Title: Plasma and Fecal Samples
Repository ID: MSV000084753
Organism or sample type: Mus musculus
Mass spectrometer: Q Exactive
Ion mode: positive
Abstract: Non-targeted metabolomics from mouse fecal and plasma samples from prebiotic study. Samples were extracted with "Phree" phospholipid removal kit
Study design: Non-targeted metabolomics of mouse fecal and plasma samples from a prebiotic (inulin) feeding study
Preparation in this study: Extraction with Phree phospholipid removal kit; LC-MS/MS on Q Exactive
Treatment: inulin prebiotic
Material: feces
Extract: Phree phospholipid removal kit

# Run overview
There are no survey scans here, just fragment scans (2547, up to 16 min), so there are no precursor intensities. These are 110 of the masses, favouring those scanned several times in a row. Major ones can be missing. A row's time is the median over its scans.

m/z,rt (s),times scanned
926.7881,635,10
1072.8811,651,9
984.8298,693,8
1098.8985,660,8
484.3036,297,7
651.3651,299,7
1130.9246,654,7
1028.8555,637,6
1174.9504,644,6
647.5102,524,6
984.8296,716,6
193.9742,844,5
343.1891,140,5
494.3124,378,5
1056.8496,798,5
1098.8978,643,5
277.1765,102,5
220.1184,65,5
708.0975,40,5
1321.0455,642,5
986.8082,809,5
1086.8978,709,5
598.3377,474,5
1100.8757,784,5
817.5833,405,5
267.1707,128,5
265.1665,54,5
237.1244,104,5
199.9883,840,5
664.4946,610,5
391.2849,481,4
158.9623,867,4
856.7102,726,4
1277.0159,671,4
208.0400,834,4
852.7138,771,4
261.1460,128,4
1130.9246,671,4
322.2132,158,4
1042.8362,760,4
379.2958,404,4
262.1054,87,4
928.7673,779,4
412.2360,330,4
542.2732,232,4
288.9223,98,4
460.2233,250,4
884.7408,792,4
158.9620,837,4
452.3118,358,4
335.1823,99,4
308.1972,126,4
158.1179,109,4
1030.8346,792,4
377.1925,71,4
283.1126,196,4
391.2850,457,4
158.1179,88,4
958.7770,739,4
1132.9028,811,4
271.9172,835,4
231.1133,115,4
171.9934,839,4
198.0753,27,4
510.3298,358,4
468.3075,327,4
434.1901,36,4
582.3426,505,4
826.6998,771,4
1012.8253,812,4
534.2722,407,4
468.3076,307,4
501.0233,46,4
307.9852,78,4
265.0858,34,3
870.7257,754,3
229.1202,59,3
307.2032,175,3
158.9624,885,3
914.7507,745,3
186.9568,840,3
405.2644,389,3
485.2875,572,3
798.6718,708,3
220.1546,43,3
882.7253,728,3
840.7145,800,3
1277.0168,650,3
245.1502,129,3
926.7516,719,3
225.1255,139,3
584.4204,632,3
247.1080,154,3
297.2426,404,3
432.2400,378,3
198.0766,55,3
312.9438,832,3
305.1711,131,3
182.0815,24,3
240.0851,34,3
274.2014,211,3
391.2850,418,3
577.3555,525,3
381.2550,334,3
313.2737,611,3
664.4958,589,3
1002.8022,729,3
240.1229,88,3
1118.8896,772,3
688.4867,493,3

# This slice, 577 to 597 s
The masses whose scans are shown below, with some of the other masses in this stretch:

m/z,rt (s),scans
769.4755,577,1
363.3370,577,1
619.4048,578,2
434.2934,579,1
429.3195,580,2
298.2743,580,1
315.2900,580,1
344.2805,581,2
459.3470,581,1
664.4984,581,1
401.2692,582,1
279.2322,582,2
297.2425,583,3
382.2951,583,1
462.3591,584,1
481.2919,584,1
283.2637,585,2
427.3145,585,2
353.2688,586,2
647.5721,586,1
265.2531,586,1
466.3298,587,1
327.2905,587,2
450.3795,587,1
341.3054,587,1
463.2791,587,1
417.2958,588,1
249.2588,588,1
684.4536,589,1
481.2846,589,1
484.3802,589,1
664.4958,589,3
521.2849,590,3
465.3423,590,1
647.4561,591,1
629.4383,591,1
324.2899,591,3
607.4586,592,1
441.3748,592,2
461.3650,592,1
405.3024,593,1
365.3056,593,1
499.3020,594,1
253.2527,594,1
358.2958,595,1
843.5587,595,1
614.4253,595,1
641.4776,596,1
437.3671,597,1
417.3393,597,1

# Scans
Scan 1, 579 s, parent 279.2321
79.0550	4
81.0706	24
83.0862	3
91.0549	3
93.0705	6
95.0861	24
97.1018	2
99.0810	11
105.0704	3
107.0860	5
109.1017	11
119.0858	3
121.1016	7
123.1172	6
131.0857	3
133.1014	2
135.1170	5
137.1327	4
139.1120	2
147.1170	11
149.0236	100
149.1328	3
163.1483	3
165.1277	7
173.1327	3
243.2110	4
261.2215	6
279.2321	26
Composition C18H31O2+; not identified further.

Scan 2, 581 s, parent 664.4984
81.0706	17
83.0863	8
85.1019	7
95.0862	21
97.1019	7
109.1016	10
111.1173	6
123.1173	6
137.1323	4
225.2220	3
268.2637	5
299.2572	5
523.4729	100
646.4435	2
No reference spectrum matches. Candidate ion formulas, none certain: C35H70NO10+, score 0.40. Small ions: 123.1173 C9H15+, 111.1173 C8H15+, 109.1016 C8H13+, 97.1019 C7H13+, 95.0862 C7H11+, 85.1019 C6H13+, 83.0863 C6H11+, 81.0706 C6H9+.

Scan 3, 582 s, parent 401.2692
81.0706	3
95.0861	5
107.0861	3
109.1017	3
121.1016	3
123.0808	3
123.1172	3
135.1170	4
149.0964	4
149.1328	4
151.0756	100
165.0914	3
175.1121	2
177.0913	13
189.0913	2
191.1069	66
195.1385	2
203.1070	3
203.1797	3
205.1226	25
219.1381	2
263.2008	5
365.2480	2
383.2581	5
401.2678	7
Composition C25H37O4+; not identified further. Class: Prenol lipids.
Assigned peaks: 95.0861 C7H11+; 151.0756 C9H11O2+; 177.0913 C11H13O2+; 191.1069 C12H15O2+; 205.1226 C13H17O2+; 263.2008 C17H27O2+; 383.2581 C25H35O3+ (loss of H2O); 401.2678 C25H37O4+ precursor

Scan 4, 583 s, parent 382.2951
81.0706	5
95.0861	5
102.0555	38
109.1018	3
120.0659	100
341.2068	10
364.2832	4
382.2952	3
Composition C22H40NO4+; not identified further. Class: Carboxylic acids and derivatives.
Assigned peaks: 81.0706 C6H9+; 95.0861 C7H11+; 102.0555 C4H8NO2+; 120.0659 C4H10NO3+; 382.2952 C22H40NO4+ precursor

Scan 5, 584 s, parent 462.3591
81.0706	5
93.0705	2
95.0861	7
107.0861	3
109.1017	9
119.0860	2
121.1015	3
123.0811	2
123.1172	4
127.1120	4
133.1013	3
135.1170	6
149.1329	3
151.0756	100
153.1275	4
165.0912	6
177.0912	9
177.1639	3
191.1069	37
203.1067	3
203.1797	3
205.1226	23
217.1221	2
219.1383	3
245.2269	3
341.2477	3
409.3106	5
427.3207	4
Ion C28H48NO4+, likely [M+NH4]+ of C28H44O4; structure open. Class: Prenol lipids.
Assigned peaks: 81.0706 C6H9+; 95.0861 C7H11+; 109.1017 C8H13+; 123.1172 C9H15+; 135.1170 C10H15+; 151.0756 C9H11O2+; 165.0912 C10H13O2+; 177.0912 C11H13O2+; 191.1069 C12H15O2+; 205.1226 C13H17O2+; 409.3106 C28H41O2+ (loss of 2 H2O + NH3)

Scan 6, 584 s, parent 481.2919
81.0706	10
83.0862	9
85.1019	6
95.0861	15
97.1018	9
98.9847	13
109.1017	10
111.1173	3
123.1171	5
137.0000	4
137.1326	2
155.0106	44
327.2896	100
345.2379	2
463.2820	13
Best ion formula, uncertain: C23H46O8P+. Class: Glycerophospholipids.
Assigned peaks: 81.0706 C6H9+; 83.0862 C6H11+; 85.1019 C6H13+; 95.0861 C7H11+; 97.1018 C7H13+; 98.9847 H4O4P+; 109.1017 C8H13+; 123.1171 C9H15+; 137.0000 C3H6O4P+; 155.0106 C3H8O5P+; 327.2896 C20H39O3+; 463.2820 C23H44O7P+ (loss of H2O)

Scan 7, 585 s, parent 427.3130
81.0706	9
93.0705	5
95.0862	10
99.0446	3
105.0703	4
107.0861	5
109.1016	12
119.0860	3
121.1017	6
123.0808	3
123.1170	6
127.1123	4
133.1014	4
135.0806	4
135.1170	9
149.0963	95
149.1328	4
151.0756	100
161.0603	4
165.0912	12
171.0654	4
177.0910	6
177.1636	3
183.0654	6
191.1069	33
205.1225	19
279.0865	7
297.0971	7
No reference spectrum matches. No formula scored well. Small ions: 135.1170 C10H15+, 123.1170 C9H15+, 121.1017 C9H13+, 109.1016 C8H13+, 107.0861 C8H11+, 95.0862 C7H11+, 81.0706 C6H9+.

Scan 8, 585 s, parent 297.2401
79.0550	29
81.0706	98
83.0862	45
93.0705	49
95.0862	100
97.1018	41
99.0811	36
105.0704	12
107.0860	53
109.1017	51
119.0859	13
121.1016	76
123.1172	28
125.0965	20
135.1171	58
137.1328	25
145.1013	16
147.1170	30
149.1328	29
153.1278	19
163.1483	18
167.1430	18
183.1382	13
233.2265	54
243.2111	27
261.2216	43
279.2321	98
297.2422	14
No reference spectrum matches. No formula scored well. Small ions: 97.1018 C7H13+, 95.0862 C7H11+, 93.0705 C7H9+, 83.0862 C6H11+, 81.0706 C6H9+, 79.0550 C6H7+.

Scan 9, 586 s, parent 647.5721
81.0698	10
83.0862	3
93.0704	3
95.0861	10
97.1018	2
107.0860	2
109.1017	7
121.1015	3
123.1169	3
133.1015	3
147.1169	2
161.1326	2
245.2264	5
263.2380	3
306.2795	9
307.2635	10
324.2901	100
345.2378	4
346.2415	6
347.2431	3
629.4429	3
Composition C40H75N2O4+; not identified further.
Assigned peaks: 81.0698 C6H9+; 95.0861 C7H11+; 109.1017 C8H13+; 245.2264 C18H29+; 306.2795 C20H36NO+; 307.2635 C20H35O2+; 324.2901 C20H38NO2+

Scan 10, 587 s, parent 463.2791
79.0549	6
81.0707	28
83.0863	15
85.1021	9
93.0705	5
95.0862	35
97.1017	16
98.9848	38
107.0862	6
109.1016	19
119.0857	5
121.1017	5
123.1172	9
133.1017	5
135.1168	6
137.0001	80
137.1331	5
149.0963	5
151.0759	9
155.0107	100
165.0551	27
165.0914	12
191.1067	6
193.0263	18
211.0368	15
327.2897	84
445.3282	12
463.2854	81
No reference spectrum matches. No formula scored well. Small ions: 135.1168 C10H15+, 133.1017 C10H13+, 123.1172 C9H15+, 121.1017 C9H13+, 119.0857 C9H11+, 109.1016 C8H13+, 107.0862 C8H11+, 97.1017 C7H13+, 95.0862 C7H11+, 93.0705 C7H9+, 85.1021 C6H13+, 83.0863 C6H11+, 81.0707 C6H9+, 79.0549 C6H7+.

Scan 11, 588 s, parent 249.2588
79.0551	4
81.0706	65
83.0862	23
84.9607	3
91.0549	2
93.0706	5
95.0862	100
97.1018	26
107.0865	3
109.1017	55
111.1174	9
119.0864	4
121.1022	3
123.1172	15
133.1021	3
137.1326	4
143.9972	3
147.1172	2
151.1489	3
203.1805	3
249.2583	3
Composition C18H33+; not identified further.
Assigned peaks: 81.0706 C6H9+; 83.0862 C6H11+; 93.0706 C7H9+; 95.0862 C7H11+; 97.1018 C7H13+; 109.1017 C8H13+; 111.1174 C8H15+; 123.1172 C9H15+; 137.1326 C10H17+; 249.2583 C18H33+ precursor

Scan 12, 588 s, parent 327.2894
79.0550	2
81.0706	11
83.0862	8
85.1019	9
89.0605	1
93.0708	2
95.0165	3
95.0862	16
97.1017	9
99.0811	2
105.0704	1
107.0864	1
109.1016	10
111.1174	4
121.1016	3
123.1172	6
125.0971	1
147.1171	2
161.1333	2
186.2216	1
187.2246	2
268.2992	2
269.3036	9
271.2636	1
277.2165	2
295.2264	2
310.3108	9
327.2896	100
Composition C20H39O3+; not identified further.
Assigned peaks: 79.0550 C6H7+; 81.0706 C6H9+; 83.0862 C6H11+; 85.1019 C6H13+; 93.0708 C7H9+; 95.0862 C7H11+; 97.1017 C7H13+; 99.0811 C6H11O+; 105.0704 C8H9+; 107.0864 C8H11+; 109.1016 C8H13+; 111.1174 C8H15+; 121.1016 C9H13+; 123.1172 C9H15+; 125.0971 C8H13O+; 147.1171 C11H15+; 161.1333 C12H17+; 271.2636 C17H35O2+ (loss of C3H4O); 327.2896 C20H39O3+ precursor

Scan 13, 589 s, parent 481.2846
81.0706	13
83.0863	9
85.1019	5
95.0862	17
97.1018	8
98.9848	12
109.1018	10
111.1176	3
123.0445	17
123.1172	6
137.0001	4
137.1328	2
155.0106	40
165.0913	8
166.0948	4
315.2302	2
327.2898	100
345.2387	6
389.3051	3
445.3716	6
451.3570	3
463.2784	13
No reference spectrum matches. No formula scored well. Small ions: 123.1172 C9H15+, 123.0445 C7H7O2+, 109.1018 C8H13+, 97.1018 C7H13+, 95.0862 C7H11+, 85.1019 C6H13+, 83.0863 C6H11+, 81.0706 C6H9+.

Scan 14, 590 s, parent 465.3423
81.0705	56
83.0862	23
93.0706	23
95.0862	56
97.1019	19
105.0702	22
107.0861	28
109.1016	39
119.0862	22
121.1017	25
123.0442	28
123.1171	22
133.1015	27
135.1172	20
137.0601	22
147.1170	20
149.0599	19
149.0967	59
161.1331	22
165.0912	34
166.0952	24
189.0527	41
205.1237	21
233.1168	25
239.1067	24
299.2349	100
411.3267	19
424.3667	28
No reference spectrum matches. No formula scored well. Small ions: 161.1331 C12H17+, 149.0967 C10H13O+, 147.1170 C11H15+, 135.1172 C10H15+, 133.1015 C10H13+, 123.1171 C9H15+, 121.1017 C9H13+, 119.0862 C9H11+, 109.1016 C8H13+, 107.0861 C8H11+, 105.0702 C8H9+, 97.1019 C7H13+, 95.0862 C7H11+, 93.0706 C7H9+, 83.0862 C6H11+, 81.0705 C6H9+.

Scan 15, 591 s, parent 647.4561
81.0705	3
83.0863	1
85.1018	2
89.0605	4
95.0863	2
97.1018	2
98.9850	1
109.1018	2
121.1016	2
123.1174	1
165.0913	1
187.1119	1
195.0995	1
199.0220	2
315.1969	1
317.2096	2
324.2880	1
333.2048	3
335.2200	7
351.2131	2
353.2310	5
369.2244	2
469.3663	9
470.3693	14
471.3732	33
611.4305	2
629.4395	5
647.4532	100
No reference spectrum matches. No formula scored well. Small ions: 121.1016 C9H13+, 109.1018 C8H13+, 97.1018 C7H13+, 95.0863 C7H11+, 89.0605 C4H9O2+, 85.1018 C6H13+, 81.0705 C6H9+.

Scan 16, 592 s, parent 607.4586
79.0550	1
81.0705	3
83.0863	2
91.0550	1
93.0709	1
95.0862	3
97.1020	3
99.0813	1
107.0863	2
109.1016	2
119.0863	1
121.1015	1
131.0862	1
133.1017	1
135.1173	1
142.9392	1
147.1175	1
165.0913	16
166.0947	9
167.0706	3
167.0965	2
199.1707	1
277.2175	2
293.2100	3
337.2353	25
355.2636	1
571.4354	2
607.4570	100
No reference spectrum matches. No formula scored well. Small ions: 119.0863 C9H11+, 109.1016 C8H13+, 107.0863 C8H11+, 97.1020 C7H13+, 95.0862 C7H11+, 91.0550 C7H7+, 83.0863 C6H11+, 81.0705 C6H9+.

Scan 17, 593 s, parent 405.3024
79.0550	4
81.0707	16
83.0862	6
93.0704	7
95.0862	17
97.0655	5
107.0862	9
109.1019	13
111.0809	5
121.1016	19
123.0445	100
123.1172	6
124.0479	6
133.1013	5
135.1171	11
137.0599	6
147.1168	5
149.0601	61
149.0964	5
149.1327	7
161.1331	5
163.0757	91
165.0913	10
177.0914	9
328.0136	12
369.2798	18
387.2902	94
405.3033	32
Ion C25H41O4+, likely [M+H]+ of C25H40O4; structure open. Class: Fatty Acyls.
Assigned peaks: 79.0550 C6H7+; 81.0707 C6H9+; 83.0862 C6H11+; 93.0704 C7H9+; 95.0862 C7H11+; 97.0655 C6H9O+; 107.0862 C8H11+; 109.1019 C8H13+; 111.0809 C7H11O+; 121.1016 C9H13+; 123.0445 C7H7O2+; 123.1172 C9H15+; 133.1013 C10H13+; 135.1171 C10H15+; 137.0599 C8H9O2+; 147.1168 C11H15+; 149.0601 C9H9O2+; 149.0964 C10H13O+; 149.1327 C11H17+; 161.1331 C12H17+; 163.0757 C10H11O2+; 165.0913 C10H13O2+; 177.0914 C11H13O2+; 369.2798 C25H37O2+ (loss of 2 H2O); 387.2902 C25H39O3+ (loss of H2O); 405.3033 C25H41O4+ precursor

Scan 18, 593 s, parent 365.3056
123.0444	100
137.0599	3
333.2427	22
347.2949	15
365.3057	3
Ion C23H41O3+, likely [M+H]+ of C23H40O3; structure open.
Assigned peaks: 123.0444 C7H7O2+; 347.2949 C23H39O2+ (loss of H2O); 365.3057 C23H41O3+ precursor

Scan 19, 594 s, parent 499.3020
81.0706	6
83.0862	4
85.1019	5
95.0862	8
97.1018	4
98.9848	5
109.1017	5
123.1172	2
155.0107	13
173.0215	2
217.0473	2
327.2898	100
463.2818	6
A weak lead: LPG 17:0, C23H47O9P, [M+H]+.
Assigned peaks: 81.0706 C6H9+; 85.1019 C6H13+; 95.0862 C7H11+; 98.9848 H4O4P+; 109.1017 C8H13+; 155.0107 C3H8O5P+; 327.2898 C20H39O3+; 463.2818 C23H44O7P+ (loss of 2 H2O)

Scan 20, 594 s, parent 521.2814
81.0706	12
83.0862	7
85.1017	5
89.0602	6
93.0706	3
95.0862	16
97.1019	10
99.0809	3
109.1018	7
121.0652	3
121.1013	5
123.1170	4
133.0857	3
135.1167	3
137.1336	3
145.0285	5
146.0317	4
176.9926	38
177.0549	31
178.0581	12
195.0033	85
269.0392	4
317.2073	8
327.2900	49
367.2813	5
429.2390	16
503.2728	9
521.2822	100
Elutes with scan 19, and the two masses fit one molecule, C23H47O9P, as [M+H]+ there and [M+Na]+ here. Going by this scan only: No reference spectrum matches. No formula scored well. Mass differences fit H2O to 503.2728. Small ions: 121.1013 C9H13+, 109.1018 C8H13+, 97.1019 C7H13+, 95.0862 C7H11+, 89.0602 C4H9O2+, 85.1017 C6H13+, 83.0862 C6H11+, 81.0706 C6H9+.

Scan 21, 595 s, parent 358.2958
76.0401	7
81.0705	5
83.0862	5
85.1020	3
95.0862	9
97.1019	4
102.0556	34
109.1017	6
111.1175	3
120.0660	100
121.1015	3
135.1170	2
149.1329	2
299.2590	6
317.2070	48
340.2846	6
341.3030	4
Composition C20H40NO4+; not identified further. Class: Carboxylic acids and derivatives.
Assigned peaks: 76.0401 C2H6NO2+; 81.0705 C6H9+; 83.0862 C6H11+; 95.0862 C7H11+; 102.0556 C4H8NO2+; 109.1017 C8H13+; 120.0660 C4H10NO3+; 299.2590 C18H35O3+ (loss of C2H5NO); 340.2846 C20H38NO3+ (loss of H2O)

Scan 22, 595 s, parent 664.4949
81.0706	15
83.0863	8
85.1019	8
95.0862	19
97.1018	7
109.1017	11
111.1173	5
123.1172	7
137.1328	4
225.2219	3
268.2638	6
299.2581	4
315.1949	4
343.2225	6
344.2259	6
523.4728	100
Level 3: PE 30:0 | C35H70NO8P | [M+H]+. Sum composition; the individual chains are not resolved.
Assigned peaks: 81.0706 C6H9+; 83.0863 C6H11+; 85.1019 C6H13+; 95.0862 C7H11+; 97.1018 C7H13+; 109.1017 C8H13+; 111.1173 C8H15+; 123.1172 C9H15+; 268.2638 C17H34NO+; 299.2581 C18H35O3+; 523.4728 C33H63O4+

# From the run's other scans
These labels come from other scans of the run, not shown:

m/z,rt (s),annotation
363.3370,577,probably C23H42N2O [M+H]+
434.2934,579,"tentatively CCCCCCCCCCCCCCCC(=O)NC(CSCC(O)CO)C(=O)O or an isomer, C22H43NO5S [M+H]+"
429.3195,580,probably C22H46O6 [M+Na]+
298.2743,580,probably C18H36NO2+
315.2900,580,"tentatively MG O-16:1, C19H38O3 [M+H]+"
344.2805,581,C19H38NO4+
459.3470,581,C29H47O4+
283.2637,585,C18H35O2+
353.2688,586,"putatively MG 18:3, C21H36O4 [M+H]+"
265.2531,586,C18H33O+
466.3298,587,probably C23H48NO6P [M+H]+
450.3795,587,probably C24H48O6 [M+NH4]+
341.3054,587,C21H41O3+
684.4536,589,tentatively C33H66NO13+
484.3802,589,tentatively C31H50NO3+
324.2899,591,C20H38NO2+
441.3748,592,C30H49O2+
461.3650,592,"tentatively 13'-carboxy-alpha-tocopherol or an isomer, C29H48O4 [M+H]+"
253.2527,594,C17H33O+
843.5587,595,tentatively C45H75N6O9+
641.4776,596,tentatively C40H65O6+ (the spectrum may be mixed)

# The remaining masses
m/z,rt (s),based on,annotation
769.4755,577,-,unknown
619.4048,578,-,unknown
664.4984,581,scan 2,unknown
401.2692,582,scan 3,C25H37O4+
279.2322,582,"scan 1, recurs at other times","probably C18H31O2+ (perhaps background, or a peak's tail)"
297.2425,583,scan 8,unknown
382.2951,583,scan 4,C22H40NO4+
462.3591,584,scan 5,probably C28H44O4 [M+NH4]+
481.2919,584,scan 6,tentatively C23H46O8P+
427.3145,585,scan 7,unknown
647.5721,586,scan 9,C40H75N2O4+
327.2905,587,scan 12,C20H39O3+
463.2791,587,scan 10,unknown
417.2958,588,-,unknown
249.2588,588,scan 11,C18H33+
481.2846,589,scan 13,unknown
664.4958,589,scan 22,"PE 30:0, C35H70NO8P [M+H]+"
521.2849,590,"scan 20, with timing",probably [M+Na]+ of the molecule that gives 499.3020 (tentatively LPG 17:0)
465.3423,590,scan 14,unknown
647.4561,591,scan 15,unknown
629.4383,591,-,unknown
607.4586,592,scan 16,unknown
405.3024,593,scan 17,probably C25H40O4 [M+H]+
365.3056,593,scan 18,probably C23H40O3 [M+H]+
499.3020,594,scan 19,"tentatively LPG 17:0, C23H47O9P [M+H]+"
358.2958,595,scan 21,C20H40NO4+
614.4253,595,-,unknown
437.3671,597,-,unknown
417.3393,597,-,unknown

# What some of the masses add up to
- At 594 s, 2 masses probably come from one molecule, tentatively LPG 17:0 (C23H47O9P): 499.3020 [M+H]+ and 521.2849 [M+Na]+.